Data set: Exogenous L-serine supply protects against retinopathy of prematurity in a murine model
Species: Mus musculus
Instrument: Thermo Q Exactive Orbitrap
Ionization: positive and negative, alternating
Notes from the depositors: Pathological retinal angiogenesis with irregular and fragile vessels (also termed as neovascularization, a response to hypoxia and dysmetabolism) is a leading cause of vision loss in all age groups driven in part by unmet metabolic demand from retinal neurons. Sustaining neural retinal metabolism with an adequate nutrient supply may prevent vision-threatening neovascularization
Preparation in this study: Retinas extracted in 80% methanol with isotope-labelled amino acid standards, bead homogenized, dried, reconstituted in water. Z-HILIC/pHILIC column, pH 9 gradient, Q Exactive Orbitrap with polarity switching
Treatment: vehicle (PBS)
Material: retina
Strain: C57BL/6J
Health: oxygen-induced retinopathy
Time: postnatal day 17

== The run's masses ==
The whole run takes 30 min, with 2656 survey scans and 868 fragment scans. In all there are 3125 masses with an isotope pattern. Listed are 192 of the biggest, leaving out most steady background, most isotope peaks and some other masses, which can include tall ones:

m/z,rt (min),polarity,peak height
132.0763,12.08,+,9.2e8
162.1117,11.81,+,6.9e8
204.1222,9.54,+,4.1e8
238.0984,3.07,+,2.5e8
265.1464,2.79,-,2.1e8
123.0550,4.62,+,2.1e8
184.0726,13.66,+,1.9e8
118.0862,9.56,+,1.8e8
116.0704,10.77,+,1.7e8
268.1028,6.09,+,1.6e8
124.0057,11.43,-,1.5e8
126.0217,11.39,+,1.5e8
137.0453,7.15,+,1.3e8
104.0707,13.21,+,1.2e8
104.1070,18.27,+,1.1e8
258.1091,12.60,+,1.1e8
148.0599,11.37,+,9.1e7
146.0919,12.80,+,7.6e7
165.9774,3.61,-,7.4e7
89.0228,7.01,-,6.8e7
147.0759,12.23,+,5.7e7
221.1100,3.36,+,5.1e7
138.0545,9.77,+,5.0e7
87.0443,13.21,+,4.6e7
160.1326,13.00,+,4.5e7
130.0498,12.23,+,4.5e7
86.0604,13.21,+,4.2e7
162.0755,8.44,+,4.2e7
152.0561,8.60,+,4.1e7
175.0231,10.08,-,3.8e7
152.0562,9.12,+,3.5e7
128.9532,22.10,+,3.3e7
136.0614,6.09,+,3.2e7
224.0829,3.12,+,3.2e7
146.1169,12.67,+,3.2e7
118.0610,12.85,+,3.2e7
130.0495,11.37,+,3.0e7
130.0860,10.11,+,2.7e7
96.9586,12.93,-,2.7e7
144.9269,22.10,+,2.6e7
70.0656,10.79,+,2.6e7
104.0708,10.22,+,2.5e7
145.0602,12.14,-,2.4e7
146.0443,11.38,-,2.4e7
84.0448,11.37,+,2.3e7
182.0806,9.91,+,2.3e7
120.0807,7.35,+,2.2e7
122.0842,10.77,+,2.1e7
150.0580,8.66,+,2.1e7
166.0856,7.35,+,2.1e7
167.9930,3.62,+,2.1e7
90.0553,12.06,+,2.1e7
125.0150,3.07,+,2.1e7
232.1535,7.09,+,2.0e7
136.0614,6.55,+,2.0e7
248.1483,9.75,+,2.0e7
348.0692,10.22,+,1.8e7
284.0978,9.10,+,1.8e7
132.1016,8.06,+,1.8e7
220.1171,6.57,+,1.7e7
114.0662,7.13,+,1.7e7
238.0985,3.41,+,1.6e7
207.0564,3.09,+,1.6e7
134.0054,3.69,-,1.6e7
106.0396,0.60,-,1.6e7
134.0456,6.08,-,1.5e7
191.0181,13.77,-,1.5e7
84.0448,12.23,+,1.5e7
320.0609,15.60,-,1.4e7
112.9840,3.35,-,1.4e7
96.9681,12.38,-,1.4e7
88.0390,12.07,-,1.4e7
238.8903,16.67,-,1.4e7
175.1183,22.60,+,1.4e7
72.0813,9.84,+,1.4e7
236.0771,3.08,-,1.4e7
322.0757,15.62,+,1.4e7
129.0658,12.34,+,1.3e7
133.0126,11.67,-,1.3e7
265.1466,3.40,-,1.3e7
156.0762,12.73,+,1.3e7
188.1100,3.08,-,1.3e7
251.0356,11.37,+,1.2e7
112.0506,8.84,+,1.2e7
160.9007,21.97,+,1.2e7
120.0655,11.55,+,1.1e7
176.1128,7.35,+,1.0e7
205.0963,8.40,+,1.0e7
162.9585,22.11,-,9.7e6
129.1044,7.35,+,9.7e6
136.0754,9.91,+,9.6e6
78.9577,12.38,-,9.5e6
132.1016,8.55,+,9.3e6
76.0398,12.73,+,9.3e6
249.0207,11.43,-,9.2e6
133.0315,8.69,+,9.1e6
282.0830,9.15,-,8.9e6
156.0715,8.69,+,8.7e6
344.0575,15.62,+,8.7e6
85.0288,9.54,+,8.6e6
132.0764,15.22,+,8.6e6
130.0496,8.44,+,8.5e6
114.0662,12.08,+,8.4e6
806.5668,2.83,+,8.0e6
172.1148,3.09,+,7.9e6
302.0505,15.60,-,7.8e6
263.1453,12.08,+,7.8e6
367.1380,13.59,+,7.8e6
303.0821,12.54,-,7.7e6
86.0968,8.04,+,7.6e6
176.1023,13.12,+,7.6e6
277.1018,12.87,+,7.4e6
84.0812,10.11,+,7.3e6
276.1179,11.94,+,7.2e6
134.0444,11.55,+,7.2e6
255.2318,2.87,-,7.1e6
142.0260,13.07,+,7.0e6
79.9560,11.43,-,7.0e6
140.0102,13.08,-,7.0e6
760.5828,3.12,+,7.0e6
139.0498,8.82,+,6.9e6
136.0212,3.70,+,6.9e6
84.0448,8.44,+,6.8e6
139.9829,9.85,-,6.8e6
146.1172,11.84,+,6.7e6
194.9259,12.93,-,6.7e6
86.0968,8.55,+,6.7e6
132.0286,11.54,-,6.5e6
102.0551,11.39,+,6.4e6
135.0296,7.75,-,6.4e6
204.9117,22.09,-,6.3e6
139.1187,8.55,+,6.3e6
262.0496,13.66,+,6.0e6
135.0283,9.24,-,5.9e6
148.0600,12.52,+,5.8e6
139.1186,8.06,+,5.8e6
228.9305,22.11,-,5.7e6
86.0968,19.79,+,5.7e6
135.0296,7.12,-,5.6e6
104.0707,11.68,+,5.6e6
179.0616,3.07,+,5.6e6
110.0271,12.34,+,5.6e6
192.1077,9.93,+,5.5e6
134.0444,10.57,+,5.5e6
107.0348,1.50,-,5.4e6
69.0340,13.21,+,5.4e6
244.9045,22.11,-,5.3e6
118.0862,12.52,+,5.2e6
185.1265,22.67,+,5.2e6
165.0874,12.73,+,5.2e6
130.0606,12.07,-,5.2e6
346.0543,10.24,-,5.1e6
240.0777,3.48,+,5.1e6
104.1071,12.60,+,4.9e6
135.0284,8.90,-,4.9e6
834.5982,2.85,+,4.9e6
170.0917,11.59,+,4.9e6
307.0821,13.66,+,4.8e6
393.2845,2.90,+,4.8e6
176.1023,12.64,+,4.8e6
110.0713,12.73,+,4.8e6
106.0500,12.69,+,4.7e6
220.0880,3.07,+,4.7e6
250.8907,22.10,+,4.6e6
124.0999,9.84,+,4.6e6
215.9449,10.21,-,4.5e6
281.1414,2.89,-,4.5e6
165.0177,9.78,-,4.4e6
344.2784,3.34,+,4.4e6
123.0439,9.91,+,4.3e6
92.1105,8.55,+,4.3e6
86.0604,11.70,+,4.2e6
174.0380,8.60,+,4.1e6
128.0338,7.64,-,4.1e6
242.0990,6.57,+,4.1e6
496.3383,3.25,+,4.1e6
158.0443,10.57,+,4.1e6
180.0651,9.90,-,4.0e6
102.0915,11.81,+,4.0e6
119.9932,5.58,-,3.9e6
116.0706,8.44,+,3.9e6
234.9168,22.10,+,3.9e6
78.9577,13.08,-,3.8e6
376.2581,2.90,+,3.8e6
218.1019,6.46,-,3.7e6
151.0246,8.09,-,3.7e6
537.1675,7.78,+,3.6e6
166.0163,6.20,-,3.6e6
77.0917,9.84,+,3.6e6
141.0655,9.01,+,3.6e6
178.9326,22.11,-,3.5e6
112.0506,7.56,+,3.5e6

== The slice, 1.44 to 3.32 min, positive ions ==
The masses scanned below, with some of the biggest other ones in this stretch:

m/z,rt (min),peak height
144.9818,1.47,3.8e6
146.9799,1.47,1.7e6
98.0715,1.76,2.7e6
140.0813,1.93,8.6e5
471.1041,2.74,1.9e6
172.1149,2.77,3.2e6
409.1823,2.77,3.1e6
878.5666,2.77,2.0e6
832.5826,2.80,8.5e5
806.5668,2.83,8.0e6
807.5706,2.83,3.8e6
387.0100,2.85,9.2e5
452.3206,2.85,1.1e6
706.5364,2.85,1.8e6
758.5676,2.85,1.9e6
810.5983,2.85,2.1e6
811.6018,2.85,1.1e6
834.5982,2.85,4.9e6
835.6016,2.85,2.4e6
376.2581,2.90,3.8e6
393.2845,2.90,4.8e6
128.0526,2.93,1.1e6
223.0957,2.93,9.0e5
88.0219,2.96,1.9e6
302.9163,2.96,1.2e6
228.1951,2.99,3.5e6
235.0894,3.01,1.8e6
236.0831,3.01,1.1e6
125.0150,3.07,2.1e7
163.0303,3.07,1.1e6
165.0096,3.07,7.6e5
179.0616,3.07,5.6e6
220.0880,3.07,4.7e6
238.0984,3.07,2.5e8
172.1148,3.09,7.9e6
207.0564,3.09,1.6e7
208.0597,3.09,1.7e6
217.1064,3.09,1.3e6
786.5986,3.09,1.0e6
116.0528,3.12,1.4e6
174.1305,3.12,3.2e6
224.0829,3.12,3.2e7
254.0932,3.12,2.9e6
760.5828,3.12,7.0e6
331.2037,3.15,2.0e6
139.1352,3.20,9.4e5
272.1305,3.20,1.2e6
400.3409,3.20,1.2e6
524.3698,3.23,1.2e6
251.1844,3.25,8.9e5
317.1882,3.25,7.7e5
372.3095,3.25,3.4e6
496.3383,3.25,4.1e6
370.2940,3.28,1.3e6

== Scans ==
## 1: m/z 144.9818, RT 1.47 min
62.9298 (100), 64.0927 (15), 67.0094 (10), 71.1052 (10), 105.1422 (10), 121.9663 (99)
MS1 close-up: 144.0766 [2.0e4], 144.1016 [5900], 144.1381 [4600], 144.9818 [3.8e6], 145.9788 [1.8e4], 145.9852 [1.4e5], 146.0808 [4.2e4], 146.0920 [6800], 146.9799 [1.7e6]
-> Reads as inorganic or metal-containing ion.

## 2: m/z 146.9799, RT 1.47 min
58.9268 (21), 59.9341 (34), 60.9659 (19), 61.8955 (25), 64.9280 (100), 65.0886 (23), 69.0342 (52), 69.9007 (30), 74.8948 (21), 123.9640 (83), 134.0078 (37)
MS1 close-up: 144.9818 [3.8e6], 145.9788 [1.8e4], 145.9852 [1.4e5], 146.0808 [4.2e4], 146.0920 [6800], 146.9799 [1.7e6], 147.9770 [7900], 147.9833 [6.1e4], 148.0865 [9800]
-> Reads as inorganic or metal-containing ion.

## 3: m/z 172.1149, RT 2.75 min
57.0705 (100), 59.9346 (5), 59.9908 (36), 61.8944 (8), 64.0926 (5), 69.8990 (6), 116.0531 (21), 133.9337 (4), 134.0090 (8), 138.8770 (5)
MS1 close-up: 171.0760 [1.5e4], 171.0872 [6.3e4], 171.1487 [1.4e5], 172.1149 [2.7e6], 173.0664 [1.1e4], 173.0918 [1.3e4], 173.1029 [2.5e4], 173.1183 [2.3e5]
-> Likely formula C9H17NS ([M+H]+, ion C9H18NS+).
Ranked candidates for C9H17NS [M+H]+: CC1=NC(CC(C)C)SC1C (12%) | other (88%)
Peak assignments: 116.0531 C5H10NS+ (loss of C4H8) | 59.9908 CH2NS+ (loss of C8H16) | 57.0705 C4H9+ (loss of C5H9NS)

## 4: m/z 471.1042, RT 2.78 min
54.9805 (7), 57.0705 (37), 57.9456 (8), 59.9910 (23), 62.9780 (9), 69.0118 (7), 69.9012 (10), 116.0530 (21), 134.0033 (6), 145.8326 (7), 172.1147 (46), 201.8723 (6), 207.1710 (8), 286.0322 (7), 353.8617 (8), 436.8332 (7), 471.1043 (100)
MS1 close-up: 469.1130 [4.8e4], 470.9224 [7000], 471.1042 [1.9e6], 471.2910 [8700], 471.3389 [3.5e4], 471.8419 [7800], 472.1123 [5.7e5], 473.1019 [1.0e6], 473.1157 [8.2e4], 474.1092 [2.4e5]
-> Likely aluminium adduct ion: AlC17H25O12Na+.

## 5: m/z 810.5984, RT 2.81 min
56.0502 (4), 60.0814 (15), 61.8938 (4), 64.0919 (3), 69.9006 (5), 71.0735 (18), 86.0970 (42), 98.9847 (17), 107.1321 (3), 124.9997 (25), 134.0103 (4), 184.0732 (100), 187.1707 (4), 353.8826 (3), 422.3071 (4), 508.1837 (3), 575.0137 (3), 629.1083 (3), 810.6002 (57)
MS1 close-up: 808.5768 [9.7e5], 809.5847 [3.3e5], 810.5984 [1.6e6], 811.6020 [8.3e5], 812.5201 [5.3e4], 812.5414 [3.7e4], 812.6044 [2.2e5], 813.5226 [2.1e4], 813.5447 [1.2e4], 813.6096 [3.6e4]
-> Level 3: PC 38:4 | C46H84NO8P | [M+H]+. Sum composition; the individual chains are not resolved.
Peak assignments: 810.6002 C46H85NO8P+ (precursor) | 184.0732 C5H15NO4P+ | 124.9997 C2H6O4P+ | 98.9847 H4O4P+ | 86.0970 C5H12N+ | 60.0814 C3H10N+ | 56.0502 C3H6N+

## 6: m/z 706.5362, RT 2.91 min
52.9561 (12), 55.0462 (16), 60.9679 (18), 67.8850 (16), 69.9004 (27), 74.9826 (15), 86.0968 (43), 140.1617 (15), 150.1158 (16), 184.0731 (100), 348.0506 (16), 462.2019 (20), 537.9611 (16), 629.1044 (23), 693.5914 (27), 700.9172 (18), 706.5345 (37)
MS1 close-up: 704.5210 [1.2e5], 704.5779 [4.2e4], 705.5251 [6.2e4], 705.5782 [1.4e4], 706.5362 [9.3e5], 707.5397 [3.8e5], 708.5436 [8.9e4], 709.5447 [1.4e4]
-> Fragments are those of a phosphatidylcholine. Mass fits PC 30:0, C38H76NO8P, as [M+H]+.
Peak assignments: 706.5345 C38H77NO8P+ (precursor) | 184.0731 C5H15NO4P+ | 86.0968 C5H12N+

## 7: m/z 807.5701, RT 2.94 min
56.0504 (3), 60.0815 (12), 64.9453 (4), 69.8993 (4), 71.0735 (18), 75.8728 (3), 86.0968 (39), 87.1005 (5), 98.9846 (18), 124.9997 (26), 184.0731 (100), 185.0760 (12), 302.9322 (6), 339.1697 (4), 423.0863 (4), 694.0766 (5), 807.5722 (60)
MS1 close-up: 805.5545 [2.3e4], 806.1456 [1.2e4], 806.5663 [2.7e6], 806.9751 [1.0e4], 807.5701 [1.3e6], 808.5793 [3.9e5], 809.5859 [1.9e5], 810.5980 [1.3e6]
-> Probably PC 38:6, C46H80NO8P, as [M+H]+. What was isolated is the M+1 isotope of that ion.

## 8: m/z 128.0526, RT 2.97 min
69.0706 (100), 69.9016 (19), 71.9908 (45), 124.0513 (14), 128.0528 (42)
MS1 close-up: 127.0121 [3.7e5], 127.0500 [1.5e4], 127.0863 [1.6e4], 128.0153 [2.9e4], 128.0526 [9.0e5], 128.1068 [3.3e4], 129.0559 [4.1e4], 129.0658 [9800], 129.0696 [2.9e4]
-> Ion formula C6H10NS+; adduct and structure open.
Peak assignments: 128.0528 C6H10NS+ (precursor) | 71.9908 C2H2NS+ (loss of C4H8) | 69.0706 C5H9+ (loss of CHNS)

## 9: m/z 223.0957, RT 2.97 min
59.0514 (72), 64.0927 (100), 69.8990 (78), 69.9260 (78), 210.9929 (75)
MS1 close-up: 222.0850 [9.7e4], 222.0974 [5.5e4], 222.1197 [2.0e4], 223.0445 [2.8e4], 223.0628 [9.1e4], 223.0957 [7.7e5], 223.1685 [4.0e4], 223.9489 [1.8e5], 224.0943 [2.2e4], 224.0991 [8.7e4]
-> Ion formula C12H15O4+; adduct and structure open. This scan alone may not settle the call. Much of the strong signal is not assigned to this ion.

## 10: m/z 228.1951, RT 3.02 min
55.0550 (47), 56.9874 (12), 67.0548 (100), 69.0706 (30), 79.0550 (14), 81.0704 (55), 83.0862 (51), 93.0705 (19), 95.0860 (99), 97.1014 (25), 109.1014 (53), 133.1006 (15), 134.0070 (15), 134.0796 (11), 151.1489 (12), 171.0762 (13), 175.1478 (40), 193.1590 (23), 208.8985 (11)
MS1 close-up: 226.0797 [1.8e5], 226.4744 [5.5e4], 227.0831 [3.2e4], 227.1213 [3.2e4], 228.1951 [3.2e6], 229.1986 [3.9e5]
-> Ion formula C13H26NO2+; adduct and structure open.
Peak assignments: 193.1590 C13H21O+ (loss of H2O + NH3) | 175.1478 C13H19+ (loss of 2 H2O + NH3) | 151.1489 C11H19+ (loss of C2H7NO2) | 133.1006 C10H13+ | 109.1014 C8H13+ (loss of C5H13NO2) | 97.1014 C7H13+ (loss of C6H13NO2) | 95.0860 C7H11+ (loss of C6H15NO2) | 93.0705 C7H9+ | 83.0862 C6H11+ (loss of C7H15NO2) | 81.0704 C6H9+ (loss of C7H17NO2) | 79.0550 C6H7+ | 69.0706 C5H9+ (loss of C8H17NO2) | 67.0548 C5H7+ (loss of C8H19NO2) | 55.0550 C4H7+ (loss of C9H19NO2)

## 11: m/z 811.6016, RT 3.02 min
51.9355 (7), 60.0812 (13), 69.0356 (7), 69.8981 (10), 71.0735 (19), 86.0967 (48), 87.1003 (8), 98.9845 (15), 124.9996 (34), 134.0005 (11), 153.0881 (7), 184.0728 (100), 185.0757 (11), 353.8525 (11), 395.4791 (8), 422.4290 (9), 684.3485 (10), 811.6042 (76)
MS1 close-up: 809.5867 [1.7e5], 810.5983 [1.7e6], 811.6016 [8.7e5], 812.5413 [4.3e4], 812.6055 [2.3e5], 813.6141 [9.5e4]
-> Probably PC 38:4, C46H84NO8P, as [M+H]+. What was isolated is the M+1 isotope of that ion.

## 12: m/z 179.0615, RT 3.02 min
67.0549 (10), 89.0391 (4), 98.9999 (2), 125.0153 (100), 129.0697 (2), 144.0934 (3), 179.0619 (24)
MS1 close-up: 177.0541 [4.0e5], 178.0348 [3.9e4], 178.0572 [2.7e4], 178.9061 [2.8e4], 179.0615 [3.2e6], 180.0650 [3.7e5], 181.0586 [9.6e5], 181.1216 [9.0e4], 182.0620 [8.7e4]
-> Ion formula C11H12Cl+; adduct and structure open. Class: Benzene and substituted derivatives. Possibly formed in the source.
Peak assignments: 179.0619 C11H12Cl+ (precursor) | 125.0153 C7H6Cl+ (loss of C4H6) | 89.0391 C7H5+ (loss of C4H7Cl) | 67.0549 C5H7+ (loss of C6H5Cl)

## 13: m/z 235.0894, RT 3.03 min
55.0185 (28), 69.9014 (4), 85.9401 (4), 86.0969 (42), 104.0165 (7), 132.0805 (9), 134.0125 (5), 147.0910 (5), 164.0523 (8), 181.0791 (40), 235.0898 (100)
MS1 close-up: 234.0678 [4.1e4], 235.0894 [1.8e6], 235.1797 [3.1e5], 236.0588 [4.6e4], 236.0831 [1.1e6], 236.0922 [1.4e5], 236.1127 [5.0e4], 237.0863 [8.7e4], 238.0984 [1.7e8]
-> Likely formula C12H14N2OS ([M+H]+, ion C12H15N2OS+). Class: Benzene and substituted derivatives.
Ranked candidates for C12H14N2OS [M+H]+: 2-(2,6-dimethylphenyl)imino-1,3-thiazinan-4-one, Cc1cccc(C)c1N=C1NC(=O)CCS1 (49%) | 2-(2,4-dimethylphenyl)imino-1,3-thiazinan-4-one, Cc1ccc(N=C2NC(=O)CCS2)c(C)c1 (13%) | other (38%)
Peak assignments: 235.0898 C12H15N2OS+ (precursor) | 181.0791 C9H13N2S+ (loss of C3H2O) | 164.0523 C9H10NS+ (loss of C3H5NO) | 147.0910 C9H11N2+ (loss of C3H4OS) | 132.0805 C9H10N+ (loss of C3H5NOS) | 104.0165 C3H6NOS+ (loss of C9H9N) | 55.0185 C3H3O+ (loss of C9H12N2S)

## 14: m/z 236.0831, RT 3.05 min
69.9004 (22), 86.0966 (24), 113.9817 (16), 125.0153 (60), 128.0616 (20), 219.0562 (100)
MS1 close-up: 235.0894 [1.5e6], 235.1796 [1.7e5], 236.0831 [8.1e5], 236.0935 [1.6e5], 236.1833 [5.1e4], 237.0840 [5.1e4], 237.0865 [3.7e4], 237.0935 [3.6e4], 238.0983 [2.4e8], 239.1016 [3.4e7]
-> Tentative formulas, best first: C13H15ClNO+ 0.49; C12H15NO2P+ 0.25. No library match.

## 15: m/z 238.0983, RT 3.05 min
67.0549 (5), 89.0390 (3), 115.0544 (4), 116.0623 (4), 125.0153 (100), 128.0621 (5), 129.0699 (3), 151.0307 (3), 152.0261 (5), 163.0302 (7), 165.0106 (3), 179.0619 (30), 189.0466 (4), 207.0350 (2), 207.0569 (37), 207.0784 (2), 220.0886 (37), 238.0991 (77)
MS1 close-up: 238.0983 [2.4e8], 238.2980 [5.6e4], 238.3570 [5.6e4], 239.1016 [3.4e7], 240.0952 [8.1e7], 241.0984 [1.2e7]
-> [M+H]+, C13H16ClNO, CNC1(c2ccccc2Cl)CCCCC1=O, Ketamine [level 2]. Class: Benzenoids / Benzene and substituted derivatives.
Peak assignments: 238.0991 C13H17ClNO+ (precursor) | 220.0886 C13H15ClN+ (loss of H2O) | 207.0569 C12H12ClO+ (loss of CH5N) | 189.0466 C12H10Cl+ | 179.0619 C11H12Cl+ (loss of C2H5NO) | 165.0106 C9H6ClO+ (loss of C4H11N) | 163.0302 C10H8Cl+ (loss of C3H9NO) | 152.0261 C8H7ClN+ (loss of C5H10O) | 151.0307 C9H8Cl+ (loss of C4H9NO) | 129.0699 C10H9+ (loss of C3H8ClNO) | 125.0153 C7H6Cl+ chlorobenzyl | 115.0544 C9H7+ (loss of C4H10ClNO) | 67.0549 C5H7+ (loss of C8H10ClNO)

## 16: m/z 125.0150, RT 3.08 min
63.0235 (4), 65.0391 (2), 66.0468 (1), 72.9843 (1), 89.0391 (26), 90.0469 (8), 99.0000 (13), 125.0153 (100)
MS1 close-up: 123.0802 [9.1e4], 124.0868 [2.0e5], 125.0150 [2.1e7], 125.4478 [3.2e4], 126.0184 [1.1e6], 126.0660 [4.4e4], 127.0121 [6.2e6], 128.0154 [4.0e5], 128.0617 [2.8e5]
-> Elutes with scan 15, which has this ion among its fragments, so it may be a piece formed before the scan. Going by this scan only: Ion formula C7H6Cl+; adduct and structure open.
Peak assignments: 125.0153 C7H6Cl+ (precursor) | 99.0000 C5H4Cl+ (loss of C2H2) | 90.0469 C7H6+• | 89.0391 C7H5+ (loss of HCl) | 72.9843 C3H2Cl+ (loss of C4H4) | 65.0391 C5H5+ (loss of C2HCl) | 63.0235 C5H3+ (loss of C2H3Cl)

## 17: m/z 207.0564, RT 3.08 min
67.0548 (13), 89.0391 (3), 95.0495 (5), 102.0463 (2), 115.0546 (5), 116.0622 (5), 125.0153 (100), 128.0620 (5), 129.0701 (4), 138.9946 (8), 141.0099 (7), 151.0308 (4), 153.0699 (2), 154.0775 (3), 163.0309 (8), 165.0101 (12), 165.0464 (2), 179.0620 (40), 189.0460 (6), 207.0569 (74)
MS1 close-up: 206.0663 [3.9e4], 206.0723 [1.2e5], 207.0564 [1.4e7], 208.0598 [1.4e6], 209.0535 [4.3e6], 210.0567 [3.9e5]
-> Elutes with scan 15, which has this ion among its fragments, so it may be a piece broken off in the ion source. Without that clue: Ion formula C12H12ClO+; adduct and structure open. Possibly formed in the source.
Peak assignments: 207.0569 C12H12ClO+ (precursor) | 189.0460 C12H10Cl+ (loss of H2O) | 179.0620 C11H12Cl+ (loss of CO) | 165.0101 C9H6ClO+ (loss of C3H6) | 163.0309 C10H8Cl+ (loss of C2H4O) | 151.0308 C9H8Cl+ (loss of C3H4O) | 141.0099 C7H6ClO+ (loss of C5H6) | 138.9946 C7H4ClO+ (loss of C5H8) | 129.0701 C10H9+ (loss of C2H3ClO) | 125.0153 C7H6Cl+ (loss of C5H6O) | 115.0546 C9H7+ (loss of C3H5ClO) | 95.0495 C6H7O+ (loss of C6H5Cl) | 67.0548 C5H7+ (loss of C7H5ClO)

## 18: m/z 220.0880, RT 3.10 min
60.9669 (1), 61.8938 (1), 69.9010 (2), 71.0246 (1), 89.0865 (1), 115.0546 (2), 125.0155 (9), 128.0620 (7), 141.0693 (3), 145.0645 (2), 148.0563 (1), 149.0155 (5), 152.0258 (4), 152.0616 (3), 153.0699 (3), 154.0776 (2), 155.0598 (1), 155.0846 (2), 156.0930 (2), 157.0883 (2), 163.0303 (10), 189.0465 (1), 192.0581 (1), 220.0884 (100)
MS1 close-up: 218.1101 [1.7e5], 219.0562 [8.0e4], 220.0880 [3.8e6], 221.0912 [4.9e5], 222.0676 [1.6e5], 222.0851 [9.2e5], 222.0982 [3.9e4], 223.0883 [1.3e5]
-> Comes out with scan 15, whose fragments include this mass, so it may be a piece broken off in the ion source. Going by this scan only: Ion formula C13H15ClN+; adduct and structure open. Class: Benzene and substituted derivatives.
Peak assignments: 220.0884 C13H15ClN+ (precursor) | 192.0581 C11H11ClN+ (loss of C2H4) | 189.0465 C12H10Cl+ (loss of CH5N) | 163.0303 C10H8Cl+ (loss of C3H7N) | 157.0883 C11H11N+• | 156.0930 C12H12+• | 155.0846 C12H11+ (loss of CH4ClN) | 154.0776 C12H10+• | 152.0258 C8H7ClN+ (loss of C5H8) | 149.0155 C9H6Cl+ (loss of C4H9N) | 141.0693 C11H9+ (loss of C2H6ClN) | 128.0620 C10H8+• | 125.0155 C7H6Cl+ (loss of C6H9N) | 115.0546 C9H7+ (loss of C4H8ClN)

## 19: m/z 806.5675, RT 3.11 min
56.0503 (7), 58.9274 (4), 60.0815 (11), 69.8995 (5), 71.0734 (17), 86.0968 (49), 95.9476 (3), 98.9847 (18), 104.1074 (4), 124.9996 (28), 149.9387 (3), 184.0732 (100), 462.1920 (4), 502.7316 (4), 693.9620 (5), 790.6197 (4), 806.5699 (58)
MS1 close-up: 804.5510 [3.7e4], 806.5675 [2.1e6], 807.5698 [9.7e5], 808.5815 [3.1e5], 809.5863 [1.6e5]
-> [M+H]+ of PC 38:6, C46H80NO8P (rule-based lipid annotation).
Peak assignments: 806.5699 C46H81NO8P+ (precursor) | 184.0732 C5H15NO4P+ | 124.9996 C2H6O4P+ | 98.9847 H4O4P+ | 86.0968 C5H12N+ | 60.0815 C3H10N+ | 56.0503 C3H6N+

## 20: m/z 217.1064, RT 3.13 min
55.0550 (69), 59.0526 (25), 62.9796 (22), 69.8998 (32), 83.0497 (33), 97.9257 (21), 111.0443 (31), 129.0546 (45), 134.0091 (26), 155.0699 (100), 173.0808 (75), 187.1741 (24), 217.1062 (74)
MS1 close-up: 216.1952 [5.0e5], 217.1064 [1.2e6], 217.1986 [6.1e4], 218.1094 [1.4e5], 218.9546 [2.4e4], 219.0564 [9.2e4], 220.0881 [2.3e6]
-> Best ion formula, uncertain: C10H17O5+. The call may need more than this one scan.
Ranked candidates: Lactone G (AA-DEG), O=C1CCCCC(=O)OCCOCCO1 as [M+H]+ (27%) | bis(2-hydroxyethyl) hexanedioate, O=C(CCCCC(=O)OCCO)OCCO as [M+H-H2O]+ (11%) | other (62%)
Peak assignments: 217.1062 C10H17O5+ (precursor) | 173.0808 C8H13O4+ (loss of C2H4O) | 155.0699 C8H11O3+ (loss of C2H6O2) | 129.0546 C6H9O3+ (loss of C4H8O2) | 111.0443 C6H7O2+ (loss of C4H10O3) | 83.0497 C5H7O+ (loss of C5H10O4) | 55.0550 C4H7+ (loss of C6H10O5)

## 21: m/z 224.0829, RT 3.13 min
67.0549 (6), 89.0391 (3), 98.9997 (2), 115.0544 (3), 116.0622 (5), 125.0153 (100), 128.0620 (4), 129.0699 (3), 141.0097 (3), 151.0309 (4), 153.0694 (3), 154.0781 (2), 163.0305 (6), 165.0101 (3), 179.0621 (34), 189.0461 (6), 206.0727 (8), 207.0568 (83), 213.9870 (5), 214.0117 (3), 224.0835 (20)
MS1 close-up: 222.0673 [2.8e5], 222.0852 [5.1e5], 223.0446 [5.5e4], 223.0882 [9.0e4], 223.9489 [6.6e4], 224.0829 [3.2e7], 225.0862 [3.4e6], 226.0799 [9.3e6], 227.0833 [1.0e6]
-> [M+H]+ of C12H14ClNO. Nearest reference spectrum Norketamine, C1(=O)CCCCC1(N)c1ccccc1Cl; the fit is partial, so an isomer is as likely. Class: Benzenoids > Benzene and substituted derivatives.
Peak assignments: 224.0835 C12H15ClNO+ (precursor) | 207.0568 C12H12ClO+ (loss of NH3) | 206.0727 C12H13ClN+ (loss of H2O) | 189.0461 C12H10Cl+ (loss of H2O + NH3) | 179.0621 C11H12Cl+ (loss of CH3NO) | 165.0101 C9H6ClO+ (loss of C3H9N) | 163.0305 C10H8Cl+ (loss of C2H7NO) | 151.0309 C9H8Cl+ (loss of C3H7NO) | 141.0097 C7H6ClO+ (loss of C5H9N) | 129.0699 C10H9+ (loss of C2H6ClNO) | 125.0153 C7H6Cl+ (loss of C5H9NO) | 115.0544 C9H7+ (loss of C3H8ClNO) | 67.0549 C5H7+ (loss of C7H8ClNO)

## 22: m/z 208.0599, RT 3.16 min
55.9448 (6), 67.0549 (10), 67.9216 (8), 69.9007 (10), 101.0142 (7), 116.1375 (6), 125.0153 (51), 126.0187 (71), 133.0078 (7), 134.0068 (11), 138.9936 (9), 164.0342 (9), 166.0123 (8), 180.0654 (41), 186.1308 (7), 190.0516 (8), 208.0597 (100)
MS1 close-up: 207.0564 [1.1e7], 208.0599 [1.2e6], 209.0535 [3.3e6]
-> Ion formula C12H12ClO+; adduct and structure open. What was isolated is the M+1 isotope of that ion.

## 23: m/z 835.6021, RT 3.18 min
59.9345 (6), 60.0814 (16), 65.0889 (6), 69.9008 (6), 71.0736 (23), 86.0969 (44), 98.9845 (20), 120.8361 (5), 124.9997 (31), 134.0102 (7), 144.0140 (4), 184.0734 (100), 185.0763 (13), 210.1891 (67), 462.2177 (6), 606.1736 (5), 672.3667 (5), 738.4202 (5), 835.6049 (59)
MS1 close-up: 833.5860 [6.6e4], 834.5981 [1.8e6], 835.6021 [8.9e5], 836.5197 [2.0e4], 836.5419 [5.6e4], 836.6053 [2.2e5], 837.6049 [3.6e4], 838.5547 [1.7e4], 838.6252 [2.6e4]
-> Probably PC 40:6, C48H84NO8P, as [M+H]+. What was isolated is the M+1 isotope of that ion.

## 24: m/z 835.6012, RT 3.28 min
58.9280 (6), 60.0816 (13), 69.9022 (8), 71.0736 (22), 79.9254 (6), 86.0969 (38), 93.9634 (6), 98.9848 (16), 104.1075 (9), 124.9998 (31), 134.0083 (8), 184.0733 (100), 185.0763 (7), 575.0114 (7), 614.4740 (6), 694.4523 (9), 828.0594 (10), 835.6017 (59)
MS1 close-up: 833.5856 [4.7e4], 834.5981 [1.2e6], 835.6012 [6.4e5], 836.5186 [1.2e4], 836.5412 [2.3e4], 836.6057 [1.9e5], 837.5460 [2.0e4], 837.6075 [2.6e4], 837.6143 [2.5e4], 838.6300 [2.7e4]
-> Probably PC 40:6, C48H84NO8P, as [M+H]+. What was isolated is the M+1 isotope of that ion.

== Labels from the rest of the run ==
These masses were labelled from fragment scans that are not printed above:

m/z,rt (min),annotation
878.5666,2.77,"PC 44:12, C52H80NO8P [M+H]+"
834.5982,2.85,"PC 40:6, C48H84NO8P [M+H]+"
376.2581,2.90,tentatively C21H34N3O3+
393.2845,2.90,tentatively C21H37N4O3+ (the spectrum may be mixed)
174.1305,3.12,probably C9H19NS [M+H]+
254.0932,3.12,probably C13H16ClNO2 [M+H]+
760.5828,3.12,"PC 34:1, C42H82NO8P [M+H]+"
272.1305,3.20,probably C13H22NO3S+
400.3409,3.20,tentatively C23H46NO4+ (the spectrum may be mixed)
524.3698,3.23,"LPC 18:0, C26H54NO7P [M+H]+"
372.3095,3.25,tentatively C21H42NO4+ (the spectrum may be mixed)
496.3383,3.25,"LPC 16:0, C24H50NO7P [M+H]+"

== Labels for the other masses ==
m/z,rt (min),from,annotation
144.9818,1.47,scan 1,probably an inorganic or metal-containing ion
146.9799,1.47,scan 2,probably an inorganic or metal-containing ion
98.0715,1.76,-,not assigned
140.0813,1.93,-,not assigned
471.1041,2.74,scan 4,probably an aluminium adduct ion
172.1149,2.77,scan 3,probably C9H17NS [M+H]+
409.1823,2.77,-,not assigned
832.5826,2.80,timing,probably [M+Na]+ of the molecule that gives 810.5983 (PC 38:4)
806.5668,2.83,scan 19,"PC 38:6, C46H80NO8P [M+H]+"
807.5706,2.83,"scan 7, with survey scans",probably an isotope peak of 806.5668
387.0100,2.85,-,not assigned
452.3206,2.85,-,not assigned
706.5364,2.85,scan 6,"PC 30:0, C38H76NO8P [M+H]+"
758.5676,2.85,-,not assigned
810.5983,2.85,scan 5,"PC 38:4, C46H84NO8P [M+H]+"
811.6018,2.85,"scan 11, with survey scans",probably an isotope peak of 810.5983
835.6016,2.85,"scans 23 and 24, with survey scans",probably an isotope peak of 834.5982
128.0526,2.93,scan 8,C6H10NS+
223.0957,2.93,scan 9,probably C12H15O4+ (the spectrum may be mixed)
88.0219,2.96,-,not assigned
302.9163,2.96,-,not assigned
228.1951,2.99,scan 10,C13H26NO2+
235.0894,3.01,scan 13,probably C12H14N2OS [M+H]+
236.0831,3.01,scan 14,not assigned
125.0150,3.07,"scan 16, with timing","C7H6Cl+, probably an in-source fragment of the molecule that gives 238.0984 (putatively Ketamine)"
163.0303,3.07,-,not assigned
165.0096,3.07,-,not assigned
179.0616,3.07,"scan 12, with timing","C11H12Cl+, probably an in-source fragment of the molecule that gives 238.0984 (putatively Ketamine)"
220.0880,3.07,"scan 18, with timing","C13H15ClN+, probably an in-source fragment of the molecule that gives 238.0984 (putatively Ketamine)"
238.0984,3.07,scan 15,"putatively Ketamine, C13H16ClNO [M+H]+"
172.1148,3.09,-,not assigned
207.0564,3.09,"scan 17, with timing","C12H12ClO+, probably an in-source fragment of the molecule that gives 238.0984 (putatively Ketamine)"
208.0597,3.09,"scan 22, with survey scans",probably an isotope peak of 207.0564
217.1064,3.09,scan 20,tentatively C10H17O5+
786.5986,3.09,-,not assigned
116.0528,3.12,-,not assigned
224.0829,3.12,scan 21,"tentatively Norketamine or an isomer, C12H14ClNO [M+H]+"
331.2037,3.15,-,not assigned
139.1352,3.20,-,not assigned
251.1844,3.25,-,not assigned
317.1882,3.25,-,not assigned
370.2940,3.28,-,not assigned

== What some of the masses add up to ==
- At 2.85 min, 2 masses probably come from one molecule, PC 38:4 (C46H84NO8P): 810.5983 [M+H]+ and 832.5826 [M+Na]+.
- At 3.07 min, 5 masses probably come from one molecule, putatively Ketamine (C13H16ClNO): 238.0984 [M+H]+, 125.0150 fragment, 179.0616 fragment, 207.0564 fragment and 220.0880 fragment.